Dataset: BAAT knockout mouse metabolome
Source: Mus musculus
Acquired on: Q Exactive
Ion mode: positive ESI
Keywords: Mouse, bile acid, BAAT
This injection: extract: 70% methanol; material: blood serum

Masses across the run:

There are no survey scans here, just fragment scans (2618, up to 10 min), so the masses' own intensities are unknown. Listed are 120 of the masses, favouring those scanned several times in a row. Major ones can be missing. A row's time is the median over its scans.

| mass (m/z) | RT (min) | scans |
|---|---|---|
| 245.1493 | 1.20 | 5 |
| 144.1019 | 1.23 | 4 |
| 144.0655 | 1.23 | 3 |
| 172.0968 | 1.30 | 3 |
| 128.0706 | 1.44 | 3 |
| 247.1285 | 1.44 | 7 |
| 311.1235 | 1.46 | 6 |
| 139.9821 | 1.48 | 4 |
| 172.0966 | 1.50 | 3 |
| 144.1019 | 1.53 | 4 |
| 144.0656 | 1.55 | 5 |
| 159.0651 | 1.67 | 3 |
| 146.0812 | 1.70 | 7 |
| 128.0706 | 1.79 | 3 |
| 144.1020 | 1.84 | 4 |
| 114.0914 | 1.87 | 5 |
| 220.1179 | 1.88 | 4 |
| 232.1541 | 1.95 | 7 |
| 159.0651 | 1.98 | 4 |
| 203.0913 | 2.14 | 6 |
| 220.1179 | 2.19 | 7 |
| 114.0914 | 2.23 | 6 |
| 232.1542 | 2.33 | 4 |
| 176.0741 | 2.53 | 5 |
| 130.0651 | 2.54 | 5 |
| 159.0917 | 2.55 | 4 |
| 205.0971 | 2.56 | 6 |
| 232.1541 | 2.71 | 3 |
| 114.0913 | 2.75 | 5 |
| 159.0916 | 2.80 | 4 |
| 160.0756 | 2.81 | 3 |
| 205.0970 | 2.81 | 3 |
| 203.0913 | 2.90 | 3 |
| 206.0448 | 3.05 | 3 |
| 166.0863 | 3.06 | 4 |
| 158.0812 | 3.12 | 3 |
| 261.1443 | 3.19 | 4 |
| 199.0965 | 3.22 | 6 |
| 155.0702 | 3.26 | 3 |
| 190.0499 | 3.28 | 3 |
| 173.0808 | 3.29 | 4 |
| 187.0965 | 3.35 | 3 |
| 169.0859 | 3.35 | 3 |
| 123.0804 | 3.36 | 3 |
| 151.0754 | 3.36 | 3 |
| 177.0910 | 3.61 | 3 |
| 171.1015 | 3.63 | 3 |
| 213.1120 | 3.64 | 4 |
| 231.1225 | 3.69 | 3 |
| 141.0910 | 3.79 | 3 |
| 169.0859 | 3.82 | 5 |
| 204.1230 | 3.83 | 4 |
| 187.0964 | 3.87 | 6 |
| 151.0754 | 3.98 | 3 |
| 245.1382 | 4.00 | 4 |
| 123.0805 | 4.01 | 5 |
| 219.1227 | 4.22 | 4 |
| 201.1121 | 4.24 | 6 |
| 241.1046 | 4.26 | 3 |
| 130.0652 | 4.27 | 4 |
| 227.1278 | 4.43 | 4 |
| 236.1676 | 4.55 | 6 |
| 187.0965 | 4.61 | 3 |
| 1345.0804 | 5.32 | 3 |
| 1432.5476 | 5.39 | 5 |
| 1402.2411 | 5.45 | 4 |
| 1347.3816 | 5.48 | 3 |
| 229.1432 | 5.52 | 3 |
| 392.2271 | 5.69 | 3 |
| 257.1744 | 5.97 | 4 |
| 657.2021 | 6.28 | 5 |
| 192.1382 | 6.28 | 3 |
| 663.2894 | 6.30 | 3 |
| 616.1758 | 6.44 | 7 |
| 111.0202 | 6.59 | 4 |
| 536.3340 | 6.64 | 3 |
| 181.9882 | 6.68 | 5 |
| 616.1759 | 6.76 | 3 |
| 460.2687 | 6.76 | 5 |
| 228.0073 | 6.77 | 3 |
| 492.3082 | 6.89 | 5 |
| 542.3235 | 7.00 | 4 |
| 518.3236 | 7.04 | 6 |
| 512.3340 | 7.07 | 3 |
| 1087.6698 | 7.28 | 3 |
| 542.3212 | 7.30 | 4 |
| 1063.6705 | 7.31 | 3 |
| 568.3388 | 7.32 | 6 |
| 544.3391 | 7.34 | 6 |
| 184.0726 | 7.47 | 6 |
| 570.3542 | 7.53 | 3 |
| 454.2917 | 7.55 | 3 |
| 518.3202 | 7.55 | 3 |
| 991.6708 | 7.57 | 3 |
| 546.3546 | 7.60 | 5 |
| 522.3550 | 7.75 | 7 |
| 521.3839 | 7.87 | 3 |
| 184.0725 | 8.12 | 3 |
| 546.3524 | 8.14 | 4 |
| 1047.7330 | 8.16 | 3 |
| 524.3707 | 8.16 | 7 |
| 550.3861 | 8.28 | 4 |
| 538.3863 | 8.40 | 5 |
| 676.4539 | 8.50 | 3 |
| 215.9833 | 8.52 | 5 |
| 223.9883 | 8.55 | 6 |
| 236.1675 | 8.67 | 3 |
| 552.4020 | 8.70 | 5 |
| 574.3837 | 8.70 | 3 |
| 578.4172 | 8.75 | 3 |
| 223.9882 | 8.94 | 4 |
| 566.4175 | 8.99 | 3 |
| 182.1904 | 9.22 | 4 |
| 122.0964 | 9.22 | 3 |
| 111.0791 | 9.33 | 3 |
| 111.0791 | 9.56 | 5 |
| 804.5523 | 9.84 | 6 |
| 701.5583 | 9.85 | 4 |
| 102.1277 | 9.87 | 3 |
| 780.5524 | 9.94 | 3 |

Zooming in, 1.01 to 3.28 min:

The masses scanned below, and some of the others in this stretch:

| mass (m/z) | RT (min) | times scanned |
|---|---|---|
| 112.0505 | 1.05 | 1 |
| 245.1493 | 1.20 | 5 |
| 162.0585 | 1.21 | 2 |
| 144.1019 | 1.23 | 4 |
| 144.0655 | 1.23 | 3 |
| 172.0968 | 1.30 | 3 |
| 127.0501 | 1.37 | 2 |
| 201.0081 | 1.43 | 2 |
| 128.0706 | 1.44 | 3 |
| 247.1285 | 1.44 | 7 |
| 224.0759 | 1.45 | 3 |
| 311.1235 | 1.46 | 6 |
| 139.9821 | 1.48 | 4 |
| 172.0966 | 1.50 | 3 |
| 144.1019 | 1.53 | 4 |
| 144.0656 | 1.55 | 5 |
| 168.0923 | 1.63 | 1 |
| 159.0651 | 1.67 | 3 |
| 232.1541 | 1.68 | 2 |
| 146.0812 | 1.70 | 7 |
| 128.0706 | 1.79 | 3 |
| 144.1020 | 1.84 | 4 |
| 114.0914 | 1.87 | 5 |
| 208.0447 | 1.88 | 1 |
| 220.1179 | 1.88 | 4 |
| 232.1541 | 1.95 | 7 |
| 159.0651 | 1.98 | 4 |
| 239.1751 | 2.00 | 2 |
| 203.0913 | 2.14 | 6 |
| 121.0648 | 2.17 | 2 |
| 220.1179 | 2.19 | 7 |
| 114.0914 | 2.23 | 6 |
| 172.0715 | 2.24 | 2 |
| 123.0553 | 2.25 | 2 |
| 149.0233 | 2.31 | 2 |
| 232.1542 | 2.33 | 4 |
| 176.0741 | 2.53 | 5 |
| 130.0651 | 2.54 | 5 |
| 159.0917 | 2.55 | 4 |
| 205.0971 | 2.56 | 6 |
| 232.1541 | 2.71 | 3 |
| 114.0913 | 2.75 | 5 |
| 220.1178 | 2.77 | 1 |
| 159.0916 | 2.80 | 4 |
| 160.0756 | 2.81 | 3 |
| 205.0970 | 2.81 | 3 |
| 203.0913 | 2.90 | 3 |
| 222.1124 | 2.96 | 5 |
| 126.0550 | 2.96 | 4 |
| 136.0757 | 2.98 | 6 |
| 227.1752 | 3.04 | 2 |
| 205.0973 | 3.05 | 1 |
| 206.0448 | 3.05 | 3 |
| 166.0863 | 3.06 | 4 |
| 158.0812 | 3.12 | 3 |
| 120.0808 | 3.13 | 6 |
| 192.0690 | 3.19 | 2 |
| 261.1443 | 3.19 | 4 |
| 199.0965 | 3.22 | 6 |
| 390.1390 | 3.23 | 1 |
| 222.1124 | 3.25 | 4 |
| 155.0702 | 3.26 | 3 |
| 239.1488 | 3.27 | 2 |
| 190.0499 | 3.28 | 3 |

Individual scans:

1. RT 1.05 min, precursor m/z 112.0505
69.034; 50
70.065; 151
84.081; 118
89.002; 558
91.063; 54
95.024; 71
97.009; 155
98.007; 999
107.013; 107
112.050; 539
Ion formula C4H6N3O+; adduct and structure open. A better scan would help confirm this. Some main peaks are unassigned, so the spectrum may be mixed.

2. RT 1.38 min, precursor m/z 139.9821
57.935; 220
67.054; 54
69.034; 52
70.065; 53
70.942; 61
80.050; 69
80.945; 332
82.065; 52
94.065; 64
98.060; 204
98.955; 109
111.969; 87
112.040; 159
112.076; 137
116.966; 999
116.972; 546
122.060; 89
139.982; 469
Likely inorganic or metal-containing ion.

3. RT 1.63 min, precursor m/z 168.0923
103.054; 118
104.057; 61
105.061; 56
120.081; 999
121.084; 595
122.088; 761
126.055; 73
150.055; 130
Ion formula probably C9H12NO2+. The selected precursor is its M+2 isotope peak.

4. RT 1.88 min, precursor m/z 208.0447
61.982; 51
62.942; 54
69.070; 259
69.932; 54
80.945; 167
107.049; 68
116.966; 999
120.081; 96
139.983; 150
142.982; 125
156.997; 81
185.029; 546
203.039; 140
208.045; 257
Losses from the precursor: C5H8 to 139.983. No confident formula. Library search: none.

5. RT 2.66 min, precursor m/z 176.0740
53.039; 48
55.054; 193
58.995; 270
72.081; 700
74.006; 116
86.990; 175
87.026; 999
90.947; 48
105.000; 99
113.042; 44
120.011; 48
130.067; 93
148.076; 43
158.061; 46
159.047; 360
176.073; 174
Ion C7H14NO2S+, likely [M+H]+ of C7H13NO2S; structure open.
Possible structures for C7H13NO2S [M+H]+ (probability):
  42% 2-propyl-1,3-thiazolidine-4-carboxylic acid, CCCC1NC(C(=O)O)CS1
  15% 2-propan-2-yl-1,3-thiazolidine-4-carboxylic acid, CC(C)C1NC(C(=O)O)CS1
  43% not listed
Peak assignments:
  53.039 C4H5+
  55.054 C4H7+
  58.995 C2H3S+
  72.081 C4H10N+
  74.006 C2H4NS+
  86.990 C3H3OS+
  87.026 C4H7S+
  105.000 C3H5O2S+
  113.042 C6H9S+
  120.011 C3H6NO2S+
  159.047 C7H11O2S+
  176.073 C7H14NO2S+ (precursor)

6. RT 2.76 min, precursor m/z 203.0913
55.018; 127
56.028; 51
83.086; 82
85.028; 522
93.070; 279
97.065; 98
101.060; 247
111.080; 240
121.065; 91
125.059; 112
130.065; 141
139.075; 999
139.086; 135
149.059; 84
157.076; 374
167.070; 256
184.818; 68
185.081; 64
Ion formula C9H15O5+; adduct and structure open.
Peak assignments:
  55.018 C3H3O+
  83.086 C6H11+
  85.028 C4H5O2+
  93.070 C7H9+
  97.065 C6H9O+
  101.060 C5H9O2+
  111.080 C7H11O+
  121.065 C8H9O+
  125.059 C7H9O2+
  139.075 C8H11O2+
  149.059 C9H9O2+
  167.070 C9H11O3+
  185.081 C9H13O4+

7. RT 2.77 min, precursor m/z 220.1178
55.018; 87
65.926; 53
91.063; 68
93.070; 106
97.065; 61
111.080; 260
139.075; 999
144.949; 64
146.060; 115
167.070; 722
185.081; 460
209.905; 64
Ion formula C9H18NO5+; adduct and structure open.
Peak assignments:
  55.018 C3H3O+
  93.070 C7H9+
  97.065 C6H9O+
  111.080 C7H11O+
  139.075 C8H11O2+
  167.070 C9H11O3+
  185.081 C9H13O4+

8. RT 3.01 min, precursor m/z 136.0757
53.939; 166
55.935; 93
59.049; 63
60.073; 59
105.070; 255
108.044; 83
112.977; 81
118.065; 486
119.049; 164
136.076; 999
Ion formula C8H10NO+; adduct and structure open.
Peak assignments:
  59.049 C3H7O+
  108.044 C6H6NO+
  118.065 C8H8N+
  119.049 C8H7O+
  136.076 C8H10NO+ (precursor)

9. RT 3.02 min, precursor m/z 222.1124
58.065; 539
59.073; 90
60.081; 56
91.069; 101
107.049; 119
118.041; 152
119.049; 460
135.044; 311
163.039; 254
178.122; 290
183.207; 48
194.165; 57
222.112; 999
Ion formula C12H16NO3+; adduct and structure open.
Peak assignments:
  58.065 C3H8N+
  60.081 C3H10N+
  107.049 C7H7O+
  118.041 C8H6O+•
  119.049 C8H7O+
  135.044 C8H7O2+
  163.039 C9H7O3+
  178.122 C11H16NO+
  222.112 C12H16NO3+ (precursor)

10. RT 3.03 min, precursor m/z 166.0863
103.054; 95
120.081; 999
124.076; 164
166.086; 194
Level 2: Phenylalanine | C9H11NO2 | [M+H]+ | NC(Cc1ccccc1)C(=O)O. Class: Organic acids and derivatives / Carboxylic acids and derivatives.
Peak assignments:
  103.054 C8H7+
  120.081 C8H10N+
  166.086 C9H12NO2+ (precursor)

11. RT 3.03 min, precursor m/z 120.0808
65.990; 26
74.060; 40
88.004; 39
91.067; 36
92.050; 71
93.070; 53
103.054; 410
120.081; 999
Ion formula C8H10N+; adduct and structure open. Possibly formed in the source.
Peak assignments:
  92.050 C6H6N+
  93.070 C7H9+
  103.054 C8H7+
  120.081 C8H10N+ (precursor)

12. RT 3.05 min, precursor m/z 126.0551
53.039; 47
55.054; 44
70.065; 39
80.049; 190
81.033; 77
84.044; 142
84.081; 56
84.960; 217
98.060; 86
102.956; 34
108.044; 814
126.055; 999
Ion C6H8NO2+, likely [M+H]+ of C6H7NO2; structure open.
Possible structures for C6H7NO2 [M+H]+ (probability):
  13% 4-Aminocatechol, Nc1ccc(O)c(O)c1
  3% 3-aminobenzene-1,2-diol, Nc1cccc(O)c1O
  3% 4-aminobenzene-1,3-diol, Nc1ccc(O)cc1O
  81% not listed
Peak assignments:
  53.039 C4H5+
  55.054 C4H7+
  70.065 C4H8N+
  80.049 C5H6N+
  81.033 C5H5O+
  84.044 C4H6NO+
  98.060 C5H8NO+
  108.044 C6H6NO+
  126.055 C6H8NO2+ (precursor)

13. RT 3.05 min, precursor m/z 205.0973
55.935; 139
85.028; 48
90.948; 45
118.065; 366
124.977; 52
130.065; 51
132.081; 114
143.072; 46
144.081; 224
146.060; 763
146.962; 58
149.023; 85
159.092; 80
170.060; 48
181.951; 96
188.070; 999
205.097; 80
Neutral formula C11H12N2O2 ([M+H]+); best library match Tryptophan, SMILES c1cccc2c(CC(N)C(=O)O)c[nH]c12. The isomer O=C(O)CNCc1c[nH]c2ccccc12 fits about as well.
Peak assignments:
  118.065 C8H8N+
  130.065 C9H8N+
  132.081 C9H10N+
  144.081 C10H10N+
  146.060 C9H8NO+
  159.092 C10H11N2+
  170.060 C11H8NO+
  188.070 C11H10NO2+
  205.097 C11H13N2O2+ (precursor)

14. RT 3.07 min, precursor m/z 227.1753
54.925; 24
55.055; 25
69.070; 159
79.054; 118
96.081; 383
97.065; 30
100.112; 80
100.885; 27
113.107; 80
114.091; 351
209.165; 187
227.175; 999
Ion formula C12H23N2O2+; adduct and structure open.
Peak assignments:
  55.055 C4H7+
  69.070 C5H9+
  79.054 C6H7+
  96.081 C6H10N+
  97.065 C6H9O+
  100.112 C6H14N+
  113.107 C6H13N2+
  114.091 C6H12NO+
  209.165 C12H21N2O+
  227.175 C12H23N2O2+ (precursor)

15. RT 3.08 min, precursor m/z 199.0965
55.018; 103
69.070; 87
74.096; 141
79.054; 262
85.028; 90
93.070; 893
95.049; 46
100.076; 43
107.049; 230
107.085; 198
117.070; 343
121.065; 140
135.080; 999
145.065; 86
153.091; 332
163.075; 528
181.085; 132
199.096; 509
Ion formula C10H15O4+; adduct and structure open.
Peak assignments:
  55.018 C3H3O+
  69.070 C5H9+
  79.054 C6H7+
  85.028 C4H5O2+
  93.070 C7H9+
  95.049 C6H7O+
  107.049 C7H7O+
  107.085 C8H11+
  117.070 C9H9+
  121.065 C8H9O+
  135.080 C9H11O+
  145.065 C10H9O+
  153.091 C9H13O2+
  163.075 C10H11O2+
  181.085 C10H13O3+
  199.096 C10H15O4+ (precursor)

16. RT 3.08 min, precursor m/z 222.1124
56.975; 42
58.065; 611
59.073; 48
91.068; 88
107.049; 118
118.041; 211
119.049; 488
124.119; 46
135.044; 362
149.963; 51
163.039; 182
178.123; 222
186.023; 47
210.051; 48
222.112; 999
Ion formula C12H16NO3+; adduct and structure open.
Peak assignments:
  58.065 C3H8N+
  107.049 C7H7O+
  118.041 C8H6O+•
  119.049 C8H7O+
  135.044 C8H7O2+
  163.039 C9H7O3+
  178.123 C11H16NO+
  222.112 C12H16NO3+ (precursor)

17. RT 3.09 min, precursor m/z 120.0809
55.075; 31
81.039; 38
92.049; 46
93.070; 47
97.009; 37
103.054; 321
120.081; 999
Ion formula C8H10N+; adduct and structure open. Likely class: Organonitrogen compounds. Possibly formed in the source.
Peak assignments:
  92.049 C6H6N+
  93.070 C7H9+
  103.054 C8H7+
  120.081 C8H10N+ (precursor)

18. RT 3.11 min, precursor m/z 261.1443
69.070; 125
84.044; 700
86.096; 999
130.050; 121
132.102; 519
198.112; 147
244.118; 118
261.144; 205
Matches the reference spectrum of gamma-Glutamylleucine. Formula C11H20N2O5, ion [M+H]+, structure O=C(O)C(N)CCC(=O)NC(CC(C)C)C(=O)O. Regioisomers cannot be ruled out by MS2.
Peak assignments:
  84.044 C4H6NO+
  86.096 C5H12N+
  130.050 C5H8NO3+
  132.102 C6H14NO2+
  198.112 C10H16NO3+
  244.118 C11H18NO5+
  261.144 C11H21N2O5+ (precursor)

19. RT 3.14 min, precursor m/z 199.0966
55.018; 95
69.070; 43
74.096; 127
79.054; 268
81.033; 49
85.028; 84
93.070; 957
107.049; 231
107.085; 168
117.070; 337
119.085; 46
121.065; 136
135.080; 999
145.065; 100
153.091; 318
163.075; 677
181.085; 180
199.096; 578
Ion formula C10H15O4+; adduct and structure open.
Peak assignments:
  55.018 C3H3O+
  69.070 C5H9+
  79.054 C6H7+
  81.033 C5H5O+
  85.028 C4H5O2+
  93.070 C7H9+
  107.049 C7H7O+
  107.085 C8H11+
  117.070 C9H9+
  119.085 C9H11+
  121.065 C8H9O+
  135.080 C9H11O+
  145.065 C10H9O+
  153.091 C9H13O2+
  163.075 C10H11O2+
  181.085 C10H13O3+
  199.096 C10H15O4+ (precursor)

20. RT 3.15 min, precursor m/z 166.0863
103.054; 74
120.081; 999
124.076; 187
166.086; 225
[M+H]+ of Phenylalanine (C9H11NO2); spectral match. NC(Cc1ccccc1)C(=O)O. (Carboxylic acids and derivatives).
Peak assignments:
  103.054 C8H7+
  120.081 C8H10N+
  166.086 C9H12NO2+ (precursor)

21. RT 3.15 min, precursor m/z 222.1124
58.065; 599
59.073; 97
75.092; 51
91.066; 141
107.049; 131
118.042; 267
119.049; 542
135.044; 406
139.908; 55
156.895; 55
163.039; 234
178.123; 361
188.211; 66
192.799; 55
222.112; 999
Ion formula C12H16NO3+; adduct and structure open.
Peak assignments:
  58.065 C3H8N+
  107.049 C7H7O+
  118.042 C8H6O+•
  119.049 C8H7O+
  135.044 C8H7O2+
  163.039 C9H7O3+
  178.123 C11H16NO+
  222.112 C12H16NO3+ (precursor)

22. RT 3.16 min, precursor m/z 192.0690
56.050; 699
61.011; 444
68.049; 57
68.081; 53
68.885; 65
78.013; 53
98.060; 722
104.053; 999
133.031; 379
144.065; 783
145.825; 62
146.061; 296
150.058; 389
[M+H]+ of N-acetyl-dl-methionine (C7H13NO3S); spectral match. CSCCC(NC(C)=O)C(=O)O The isomer CCCC(=O)NC(CS)C(=O)O fits about as well. Class: Organic acids and derivatives / Carboxylic acids and derivatives.
Peak assignments:
  56.050 C3H6N+
  61.011 C2H5S+
  98.060 C5H8NO+
  104.053 C4H10NS+
  133.031 C5H9O2S+
  144.065 C6H10NO3+
  150.058 C5H12NO2S+

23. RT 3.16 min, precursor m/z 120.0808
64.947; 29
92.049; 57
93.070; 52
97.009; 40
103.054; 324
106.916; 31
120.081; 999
Ion formula C8H10N+; adduct and structure open. Likely class: Organonitrogen compounds. Possibly formed in the source.
Peak assignments:
  92.049 C6H6N+
  93.070 C7H9+
  103.054 C8H7+
  120.081 C8H10N+ (precursor)

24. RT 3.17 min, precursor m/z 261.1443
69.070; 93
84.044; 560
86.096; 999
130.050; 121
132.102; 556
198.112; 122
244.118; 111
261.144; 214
Level 2: gamma-Glutamylleucine | C11H20N2O5 | [M+H]+ | CC(C)CC(NC(=O)CCC(N)C(=O)O)C(=O)O Regioisomers cannot be ruled out by MS2.
Peak assignments:
  84.044 C4H6NO+
  86.096 C5H12N+
  130.050 C5H8NO3+
  132.102 C6H14NO2+
  198.112 C10H16NO3+
  244.118 C11H18NO5+
  261.144 C11H21N2O5+ (precursor)

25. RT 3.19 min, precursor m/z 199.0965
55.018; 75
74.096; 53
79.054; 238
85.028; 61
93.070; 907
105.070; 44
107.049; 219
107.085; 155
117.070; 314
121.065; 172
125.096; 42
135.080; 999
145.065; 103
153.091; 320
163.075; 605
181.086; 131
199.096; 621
Ion formula C10H15O4+; adduct and structure open.
Peak assignments:
  55.018 C3H3O+
  79.054 C6H7+
  85.028 C4H5O2+
  93.070 C7H9+
  105.070 C8H9+
  107.049 C7H7O+
  107.085 C8H11+
  117.070 C9H9+
  121.065 C8H9O+
  125.096 C8H13O+
  135.080 C9H11O+
  145.065 C10H9O+
  153.091 C9H13O2+
  163.075 C10H11O2+
  181.086 C10H13O3+
  199.096 C10H15O4+ (precursor)

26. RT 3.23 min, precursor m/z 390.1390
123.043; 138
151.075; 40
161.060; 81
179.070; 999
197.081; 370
Ion C16H24NO10+, likely [M+NH4]+ of C16H20O10; structure open. Likely class: Organooxygen compounds.
Peak assignments:
  123.043 C7H7O2+
  151.075 C9H11O2+
  161.060 C10H9O2+
  179.070 C10H11O3+
  197.081 C10H13O4+

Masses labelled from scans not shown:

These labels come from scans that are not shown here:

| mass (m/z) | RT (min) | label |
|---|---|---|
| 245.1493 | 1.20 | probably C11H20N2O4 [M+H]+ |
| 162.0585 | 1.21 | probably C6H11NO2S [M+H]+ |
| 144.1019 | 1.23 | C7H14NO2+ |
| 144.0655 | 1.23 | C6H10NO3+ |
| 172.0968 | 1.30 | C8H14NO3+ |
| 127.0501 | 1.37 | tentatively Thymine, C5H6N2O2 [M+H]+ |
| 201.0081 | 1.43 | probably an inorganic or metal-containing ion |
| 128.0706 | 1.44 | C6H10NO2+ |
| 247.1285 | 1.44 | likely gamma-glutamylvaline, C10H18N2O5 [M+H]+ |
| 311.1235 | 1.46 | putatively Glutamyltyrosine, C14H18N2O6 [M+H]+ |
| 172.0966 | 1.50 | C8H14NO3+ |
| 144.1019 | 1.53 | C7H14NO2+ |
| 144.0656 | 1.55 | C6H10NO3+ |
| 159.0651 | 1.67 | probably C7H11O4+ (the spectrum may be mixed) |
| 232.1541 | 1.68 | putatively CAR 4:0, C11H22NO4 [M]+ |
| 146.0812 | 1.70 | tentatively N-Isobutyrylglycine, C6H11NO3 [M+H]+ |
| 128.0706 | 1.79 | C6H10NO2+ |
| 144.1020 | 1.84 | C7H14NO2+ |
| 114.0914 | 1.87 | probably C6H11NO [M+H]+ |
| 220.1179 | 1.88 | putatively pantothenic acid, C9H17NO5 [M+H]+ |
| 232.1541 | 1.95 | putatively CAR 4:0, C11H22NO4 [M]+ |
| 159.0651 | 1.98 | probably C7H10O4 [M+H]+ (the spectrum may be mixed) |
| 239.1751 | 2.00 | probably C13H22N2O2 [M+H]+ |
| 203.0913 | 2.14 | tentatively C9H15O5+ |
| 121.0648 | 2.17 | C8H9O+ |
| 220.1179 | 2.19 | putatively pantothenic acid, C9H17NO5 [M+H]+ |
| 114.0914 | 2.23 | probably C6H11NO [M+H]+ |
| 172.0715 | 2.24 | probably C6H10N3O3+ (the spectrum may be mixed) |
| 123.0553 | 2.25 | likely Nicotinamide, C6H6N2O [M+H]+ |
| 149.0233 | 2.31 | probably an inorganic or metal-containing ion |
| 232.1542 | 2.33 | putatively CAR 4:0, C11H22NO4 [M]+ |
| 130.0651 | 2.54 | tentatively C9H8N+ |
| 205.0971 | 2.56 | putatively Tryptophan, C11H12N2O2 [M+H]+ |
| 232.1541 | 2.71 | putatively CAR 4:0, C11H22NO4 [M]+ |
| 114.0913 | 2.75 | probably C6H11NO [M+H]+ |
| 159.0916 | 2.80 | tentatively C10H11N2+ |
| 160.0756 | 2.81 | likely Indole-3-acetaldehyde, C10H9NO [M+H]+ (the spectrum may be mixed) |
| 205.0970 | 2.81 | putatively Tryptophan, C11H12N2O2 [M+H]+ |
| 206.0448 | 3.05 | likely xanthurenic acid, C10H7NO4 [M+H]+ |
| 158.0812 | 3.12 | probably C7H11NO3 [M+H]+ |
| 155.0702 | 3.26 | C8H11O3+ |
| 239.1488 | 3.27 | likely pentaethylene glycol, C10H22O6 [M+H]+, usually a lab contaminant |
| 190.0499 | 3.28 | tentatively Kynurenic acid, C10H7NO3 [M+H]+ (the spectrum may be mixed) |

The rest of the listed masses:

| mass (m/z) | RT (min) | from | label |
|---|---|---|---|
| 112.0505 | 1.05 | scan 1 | probably C4H6N3O+ (the spectrum may be mixed) |
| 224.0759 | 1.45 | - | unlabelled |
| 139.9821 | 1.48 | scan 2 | probably an inorganic or metal-containing ion |
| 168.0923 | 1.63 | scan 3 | perhaps an isotope peak of C9H12NO2+ |
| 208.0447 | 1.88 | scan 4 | unlabelled |
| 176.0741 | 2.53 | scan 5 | probably C7H13NO2S [M+H]+ |
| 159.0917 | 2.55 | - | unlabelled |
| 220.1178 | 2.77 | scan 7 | C9H18NO5+ |
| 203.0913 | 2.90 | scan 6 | C9H15O5+ |
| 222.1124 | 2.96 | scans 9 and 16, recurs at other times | C12H16NO3+ (perhaps background, or a peak's tail) |
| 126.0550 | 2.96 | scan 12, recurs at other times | probably C6H7NO2 [M+H]+ (perhaps background, or a peak's tail) |
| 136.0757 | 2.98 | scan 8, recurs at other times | C8H10NO+ (perhaps background, or a peak's tail) |
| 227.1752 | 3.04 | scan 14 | C12H23N2O2+ |
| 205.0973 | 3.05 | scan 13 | putatively Tryptophan or an isomer, C11H12N2O2 [M+H]+ |
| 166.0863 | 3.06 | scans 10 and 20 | putatively Phenylalanine, C9H11NO2 [M+H]+ |
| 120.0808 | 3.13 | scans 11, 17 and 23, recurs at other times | C8H10N+ (perhaps background, or a peak's tail) |
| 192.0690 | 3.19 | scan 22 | putatively N-acetyl-dl-methionine or an isomer, C7H13NO3S [M+H]+ |
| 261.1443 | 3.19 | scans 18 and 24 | putatively gamma-Glutamylleucine or an isomer, C11H20N2O5 [M+H]+ |
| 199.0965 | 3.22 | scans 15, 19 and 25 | C10H15O4+ |
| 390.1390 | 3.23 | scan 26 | probably C16H20O10 [M+NH4]+ |
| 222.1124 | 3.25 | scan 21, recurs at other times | C12H16NO3+ (perhaps background, or a peak's tail) |